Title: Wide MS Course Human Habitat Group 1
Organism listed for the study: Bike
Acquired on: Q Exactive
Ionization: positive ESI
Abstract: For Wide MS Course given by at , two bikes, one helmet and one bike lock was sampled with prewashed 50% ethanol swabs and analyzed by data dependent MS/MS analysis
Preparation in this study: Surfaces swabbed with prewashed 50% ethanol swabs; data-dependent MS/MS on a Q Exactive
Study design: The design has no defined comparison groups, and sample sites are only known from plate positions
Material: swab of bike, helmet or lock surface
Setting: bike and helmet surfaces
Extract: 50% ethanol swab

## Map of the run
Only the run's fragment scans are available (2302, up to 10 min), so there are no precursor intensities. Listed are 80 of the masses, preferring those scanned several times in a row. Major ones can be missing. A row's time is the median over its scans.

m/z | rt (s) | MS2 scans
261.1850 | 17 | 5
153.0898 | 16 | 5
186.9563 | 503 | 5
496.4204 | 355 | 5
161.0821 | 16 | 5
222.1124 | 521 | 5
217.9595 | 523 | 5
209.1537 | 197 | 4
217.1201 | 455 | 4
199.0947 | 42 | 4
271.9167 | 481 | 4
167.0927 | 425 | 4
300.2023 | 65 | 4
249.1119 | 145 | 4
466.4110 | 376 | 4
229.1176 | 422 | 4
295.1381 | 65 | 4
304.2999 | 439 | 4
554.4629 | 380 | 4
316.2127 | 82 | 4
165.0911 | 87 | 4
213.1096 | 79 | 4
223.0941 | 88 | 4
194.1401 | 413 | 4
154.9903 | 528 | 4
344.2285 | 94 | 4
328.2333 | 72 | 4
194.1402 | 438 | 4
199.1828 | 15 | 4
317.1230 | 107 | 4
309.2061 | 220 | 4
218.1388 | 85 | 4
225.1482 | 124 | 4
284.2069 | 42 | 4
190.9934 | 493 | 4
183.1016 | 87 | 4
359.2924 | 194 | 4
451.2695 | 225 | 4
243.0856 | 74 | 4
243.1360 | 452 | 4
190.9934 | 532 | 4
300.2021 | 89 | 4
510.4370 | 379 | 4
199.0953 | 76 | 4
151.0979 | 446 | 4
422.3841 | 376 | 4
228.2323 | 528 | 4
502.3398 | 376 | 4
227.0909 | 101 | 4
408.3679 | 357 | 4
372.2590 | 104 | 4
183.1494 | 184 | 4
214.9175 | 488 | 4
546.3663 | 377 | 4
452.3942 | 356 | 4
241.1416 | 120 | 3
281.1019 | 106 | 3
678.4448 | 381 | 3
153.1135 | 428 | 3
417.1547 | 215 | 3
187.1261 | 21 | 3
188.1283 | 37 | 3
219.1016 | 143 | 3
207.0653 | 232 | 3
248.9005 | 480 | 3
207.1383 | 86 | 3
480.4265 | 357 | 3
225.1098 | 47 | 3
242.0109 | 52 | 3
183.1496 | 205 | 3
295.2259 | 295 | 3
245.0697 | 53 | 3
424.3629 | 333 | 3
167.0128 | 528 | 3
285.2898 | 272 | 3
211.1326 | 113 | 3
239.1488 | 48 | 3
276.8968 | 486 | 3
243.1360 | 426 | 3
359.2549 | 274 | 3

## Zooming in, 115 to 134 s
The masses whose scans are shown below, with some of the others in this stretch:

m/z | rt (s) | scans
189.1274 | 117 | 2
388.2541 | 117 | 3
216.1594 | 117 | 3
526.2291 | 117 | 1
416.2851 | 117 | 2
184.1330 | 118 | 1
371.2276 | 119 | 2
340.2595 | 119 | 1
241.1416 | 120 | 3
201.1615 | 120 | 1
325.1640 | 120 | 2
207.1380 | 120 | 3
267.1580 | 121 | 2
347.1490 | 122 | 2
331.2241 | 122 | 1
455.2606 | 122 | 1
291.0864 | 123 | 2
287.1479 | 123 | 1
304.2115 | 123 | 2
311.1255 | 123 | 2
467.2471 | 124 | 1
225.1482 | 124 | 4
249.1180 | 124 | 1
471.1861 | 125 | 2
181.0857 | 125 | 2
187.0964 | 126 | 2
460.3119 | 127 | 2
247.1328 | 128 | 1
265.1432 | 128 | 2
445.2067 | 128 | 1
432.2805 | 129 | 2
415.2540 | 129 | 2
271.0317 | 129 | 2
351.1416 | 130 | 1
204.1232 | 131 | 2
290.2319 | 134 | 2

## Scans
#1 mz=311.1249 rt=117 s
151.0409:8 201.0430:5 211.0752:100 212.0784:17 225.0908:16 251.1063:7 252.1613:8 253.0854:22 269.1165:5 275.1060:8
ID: Ranked ion formulas (unconfirmed): C17H20NaO4+ 0.11.

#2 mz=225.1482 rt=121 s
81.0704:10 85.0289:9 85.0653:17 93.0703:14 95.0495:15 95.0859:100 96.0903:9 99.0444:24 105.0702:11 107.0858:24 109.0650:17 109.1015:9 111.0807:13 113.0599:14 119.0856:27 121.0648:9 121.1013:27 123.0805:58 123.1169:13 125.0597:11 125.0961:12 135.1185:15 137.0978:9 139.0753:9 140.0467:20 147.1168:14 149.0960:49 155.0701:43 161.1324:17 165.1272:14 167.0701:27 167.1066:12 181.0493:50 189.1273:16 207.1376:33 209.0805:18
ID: C13H21O3+; most likely C13H20O3 as [M+H]+. No structure assigned. (p = 0.96)

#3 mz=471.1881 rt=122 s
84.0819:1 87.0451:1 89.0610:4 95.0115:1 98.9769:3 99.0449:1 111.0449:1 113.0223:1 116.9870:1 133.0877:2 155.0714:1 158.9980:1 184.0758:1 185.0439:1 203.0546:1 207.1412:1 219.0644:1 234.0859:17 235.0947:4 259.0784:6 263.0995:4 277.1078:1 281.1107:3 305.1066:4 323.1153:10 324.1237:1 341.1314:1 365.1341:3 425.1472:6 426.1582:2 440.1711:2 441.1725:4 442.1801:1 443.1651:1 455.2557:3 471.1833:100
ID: Precursor loses C2H6O to 425.1472. By mass alone: 111.0449 C6H7O2+, 99.0449 C5H7O2+.

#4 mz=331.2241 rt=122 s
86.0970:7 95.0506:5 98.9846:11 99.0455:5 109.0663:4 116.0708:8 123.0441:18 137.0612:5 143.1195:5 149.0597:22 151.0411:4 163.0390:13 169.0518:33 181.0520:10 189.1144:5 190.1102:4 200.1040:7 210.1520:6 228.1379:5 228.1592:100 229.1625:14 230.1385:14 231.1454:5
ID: By mass alone: 116.0708 C5H10NO2+, 86.0970 C5H12N+.

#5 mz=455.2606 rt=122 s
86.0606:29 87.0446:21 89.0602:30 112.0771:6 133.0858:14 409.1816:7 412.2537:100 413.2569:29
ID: Ranked ion formulas (unconfirmed): C19H39N2O10+ 0.12. By mass alone: 89.0602 C4H9O2+, 87.0446 C4H7O2+, 86.0606 C4H8NO+. Often a marker: 89.0602 (polyethylene glycol unit); isomers are possible.

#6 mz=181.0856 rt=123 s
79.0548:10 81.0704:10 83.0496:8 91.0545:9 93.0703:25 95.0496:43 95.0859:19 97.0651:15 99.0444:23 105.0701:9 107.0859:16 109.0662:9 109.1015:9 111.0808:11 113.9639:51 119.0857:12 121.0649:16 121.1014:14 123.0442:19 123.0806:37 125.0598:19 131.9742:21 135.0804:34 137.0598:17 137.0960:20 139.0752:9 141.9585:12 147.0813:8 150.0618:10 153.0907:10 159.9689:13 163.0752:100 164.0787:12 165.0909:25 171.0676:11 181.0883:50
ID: Precursor loses H2O to 163.0752, CO2 to 137.0960, CH2O2 to 135.0804, C3H2O3 to 95.0859. By mass alone: 123.0806 C8H11O+, 123.0442 C7H7O2+, 99.0444 C5H7O2+, 95.0496 C6H7O+, 93.0703 C7H9+.

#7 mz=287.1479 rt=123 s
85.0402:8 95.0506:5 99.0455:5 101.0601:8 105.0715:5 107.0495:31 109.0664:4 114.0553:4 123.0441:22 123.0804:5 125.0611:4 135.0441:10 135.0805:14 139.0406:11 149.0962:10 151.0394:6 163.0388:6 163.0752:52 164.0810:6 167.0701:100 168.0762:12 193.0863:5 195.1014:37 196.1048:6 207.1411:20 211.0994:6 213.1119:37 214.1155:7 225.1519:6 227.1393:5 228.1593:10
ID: C14H23O6+; most likely C14H22O6 as [M+H]+. No structure assigned. (p = 0.87).
Possible structures for C14H22O6 [M+H]+ (probability): 14% COc1cc(CCCO)cc(OC)c1OC(CO)CO; 86% something else

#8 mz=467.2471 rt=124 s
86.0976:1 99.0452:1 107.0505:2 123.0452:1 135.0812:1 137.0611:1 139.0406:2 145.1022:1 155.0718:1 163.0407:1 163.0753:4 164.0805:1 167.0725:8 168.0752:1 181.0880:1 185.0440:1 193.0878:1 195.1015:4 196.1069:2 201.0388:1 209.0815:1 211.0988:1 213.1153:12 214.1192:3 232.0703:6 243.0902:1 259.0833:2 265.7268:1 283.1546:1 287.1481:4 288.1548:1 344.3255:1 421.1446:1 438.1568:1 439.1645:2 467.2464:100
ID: Tentative composition C19H40NaO11+. This ion alone may not settle the call.

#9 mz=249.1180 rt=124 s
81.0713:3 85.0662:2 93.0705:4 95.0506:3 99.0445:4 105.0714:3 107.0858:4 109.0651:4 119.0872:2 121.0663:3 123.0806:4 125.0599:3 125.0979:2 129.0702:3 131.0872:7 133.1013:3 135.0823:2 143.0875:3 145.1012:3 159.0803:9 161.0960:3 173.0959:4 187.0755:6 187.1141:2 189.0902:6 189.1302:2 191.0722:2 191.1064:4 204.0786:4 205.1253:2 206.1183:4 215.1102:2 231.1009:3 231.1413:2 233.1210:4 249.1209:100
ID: No annotation.

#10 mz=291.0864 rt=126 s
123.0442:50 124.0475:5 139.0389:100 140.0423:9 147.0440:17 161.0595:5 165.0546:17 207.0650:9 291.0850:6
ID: C15H14O6, seen as [M+H]+. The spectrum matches epicatechin, c12c(O)cc(O)cc1OC(c1ccc(O)c(O)c1)C(O)C2 (MSI level 2). Ambiguous: 3`,4,4`,5,7-Pentahydroxyflavan (Oc1cc(O)c2c(c1)OC(c1ccc(O)c(O)c1)CC2O) fits too.

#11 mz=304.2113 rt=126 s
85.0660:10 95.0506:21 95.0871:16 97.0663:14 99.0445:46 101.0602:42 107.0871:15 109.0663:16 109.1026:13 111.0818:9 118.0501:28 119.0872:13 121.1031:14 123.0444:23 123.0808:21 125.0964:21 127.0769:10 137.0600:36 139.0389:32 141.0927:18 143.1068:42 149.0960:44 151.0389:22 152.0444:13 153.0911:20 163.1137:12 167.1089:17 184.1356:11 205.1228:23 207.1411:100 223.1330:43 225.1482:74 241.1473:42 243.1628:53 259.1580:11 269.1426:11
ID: Tentative composition C15H30NO5+. A better scan would help confirm this. (p = 0.79)

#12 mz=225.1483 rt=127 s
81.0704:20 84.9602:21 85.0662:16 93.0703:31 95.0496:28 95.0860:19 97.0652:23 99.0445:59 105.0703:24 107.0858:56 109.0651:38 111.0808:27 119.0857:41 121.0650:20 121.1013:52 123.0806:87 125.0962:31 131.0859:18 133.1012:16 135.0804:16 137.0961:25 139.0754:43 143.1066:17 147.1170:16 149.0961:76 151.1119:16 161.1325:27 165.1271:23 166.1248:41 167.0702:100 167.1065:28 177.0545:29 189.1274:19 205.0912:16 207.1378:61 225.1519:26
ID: Ion formula C13H21O3+; adduct and structure open. (p = 1.00)

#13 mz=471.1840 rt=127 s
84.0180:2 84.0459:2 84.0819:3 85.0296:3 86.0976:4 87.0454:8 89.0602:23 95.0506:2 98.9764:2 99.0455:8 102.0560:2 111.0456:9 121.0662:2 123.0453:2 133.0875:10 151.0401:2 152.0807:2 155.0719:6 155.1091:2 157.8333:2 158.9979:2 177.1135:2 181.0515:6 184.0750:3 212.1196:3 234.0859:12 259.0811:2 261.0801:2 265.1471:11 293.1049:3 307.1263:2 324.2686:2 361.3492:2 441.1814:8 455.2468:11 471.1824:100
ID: By mass alone: 89.0602 C4H9O2+. Often a marker: 89.0602 (polyethylene glycol unit); isomers are possible.

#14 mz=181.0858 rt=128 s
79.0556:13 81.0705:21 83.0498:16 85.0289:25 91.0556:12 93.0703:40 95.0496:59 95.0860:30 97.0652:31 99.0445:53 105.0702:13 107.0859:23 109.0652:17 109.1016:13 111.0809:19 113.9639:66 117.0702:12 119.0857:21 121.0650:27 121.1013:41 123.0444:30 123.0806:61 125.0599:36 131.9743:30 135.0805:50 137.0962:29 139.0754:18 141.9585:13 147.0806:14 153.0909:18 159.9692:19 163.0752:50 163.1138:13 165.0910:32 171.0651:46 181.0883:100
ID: Tentative composition C10H13O3+. (p = 0.88)

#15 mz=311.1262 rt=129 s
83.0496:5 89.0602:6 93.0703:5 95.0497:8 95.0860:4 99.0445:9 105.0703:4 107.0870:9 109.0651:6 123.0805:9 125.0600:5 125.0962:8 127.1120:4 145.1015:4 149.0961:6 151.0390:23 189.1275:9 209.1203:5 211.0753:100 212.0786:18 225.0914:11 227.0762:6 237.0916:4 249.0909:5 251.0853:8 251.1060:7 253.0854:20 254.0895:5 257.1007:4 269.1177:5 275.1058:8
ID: By mass alone: 125.0962 C8H13O+, 109.0651 C7H9O+, 99.0445 C5H7O2+, 95.0497 C6H7O+, 89.0602 C4H9O2+.

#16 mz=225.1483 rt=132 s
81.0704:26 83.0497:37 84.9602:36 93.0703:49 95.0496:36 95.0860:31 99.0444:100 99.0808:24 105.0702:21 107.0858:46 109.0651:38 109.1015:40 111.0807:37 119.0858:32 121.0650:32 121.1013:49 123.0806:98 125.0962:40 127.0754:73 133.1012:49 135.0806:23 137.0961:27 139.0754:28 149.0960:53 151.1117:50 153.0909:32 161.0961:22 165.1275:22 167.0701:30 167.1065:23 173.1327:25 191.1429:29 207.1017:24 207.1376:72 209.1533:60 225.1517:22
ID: Ion formula C13H21O3+; adduct and structure open. (p = 1.00)

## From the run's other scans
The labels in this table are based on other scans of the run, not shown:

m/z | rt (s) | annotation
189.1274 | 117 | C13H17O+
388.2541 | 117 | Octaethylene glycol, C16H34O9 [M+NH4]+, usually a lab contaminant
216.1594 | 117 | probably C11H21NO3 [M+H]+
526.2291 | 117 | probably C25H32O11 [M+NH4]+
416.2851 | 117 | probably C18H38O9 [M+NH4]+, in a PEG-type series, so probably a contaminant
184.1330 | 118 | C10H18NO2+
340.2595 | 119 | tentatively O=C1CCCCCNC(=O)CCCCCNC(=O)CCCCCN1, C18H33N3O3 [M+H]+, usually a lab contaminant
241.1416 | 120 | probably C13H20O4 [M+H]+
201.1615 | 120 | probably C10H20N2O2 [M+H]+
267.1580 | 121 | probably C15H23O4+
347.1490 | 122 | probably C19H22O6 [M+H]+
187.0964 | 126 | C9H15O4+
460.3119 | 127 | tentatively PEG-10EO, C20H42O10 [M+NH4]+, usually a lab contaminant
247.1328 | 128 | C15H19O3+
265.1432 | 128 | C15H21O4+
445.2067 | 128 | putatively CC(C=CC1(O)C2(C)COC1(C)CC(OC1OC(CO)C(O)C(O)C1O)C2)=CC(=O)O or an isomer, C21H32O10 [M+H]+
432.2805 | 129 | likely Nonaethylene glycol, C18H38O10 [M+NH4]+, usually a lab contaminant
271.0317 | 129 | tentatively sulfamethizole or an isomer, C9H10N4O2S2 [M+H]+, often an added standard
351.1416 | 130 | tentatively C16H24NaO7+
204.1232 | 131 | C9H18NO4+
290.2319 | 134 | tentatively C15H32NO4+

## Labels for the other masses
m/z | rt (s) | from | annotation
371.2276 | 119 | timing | probably [M+H]+ of the molecule that gives 388.2541 (Octaethylene glycol), usually a lab contaminant
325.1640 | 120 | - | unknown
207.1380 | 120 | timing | probably [M+H-H2O]+ of the molecule that gives 225.1482 (C13H20O3)
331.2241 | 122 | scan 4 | unknown
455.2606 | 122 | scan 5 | unknown
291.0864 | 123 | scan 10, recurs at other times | putatively epicatechin or an isomer, C15H14O6 [M+H]+ (perhaps background, or a peak's tail)
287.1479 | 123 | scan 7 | probably C14H22O6 [M+H]+
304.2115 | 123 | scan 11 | tentatively C15H30NO5+
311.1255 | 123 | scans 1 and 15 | unknown
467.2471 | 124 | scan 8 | tentatively C19H40NaO11+
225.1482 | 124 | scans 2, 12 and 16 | probably C13H20O3 [M+H]+
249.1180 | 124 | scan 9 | unknown
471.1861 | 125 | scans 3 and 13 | unknown
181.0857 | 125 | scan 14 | tentatively C10H13O3+
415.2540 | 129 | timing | probably [M+H]+ of the molecule that gives 432.2805 (likely Nonaethylene glycol), usually a lab contaminant

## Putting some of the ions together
- At 117 s, 2 masses probably come from one molecule, Octaethylene glycol (C16H34O9), usually a lab contaminant: 388.2541 [M+NH4]+ and 371.2276 [M+H]+.
- At 124 s, 2 masses probably come from one molecule, C13H20O3: 225.1482 [M+H]+ and 207.1380 [M+H-H2O]+.
- At 129 s, 2 masses probably come from one molecule, likely Nonaethylene glycol (C18H38O10), usually a lab contaminant: 432.2805 [M+NH4]+ and 415.2540 [M+H]+.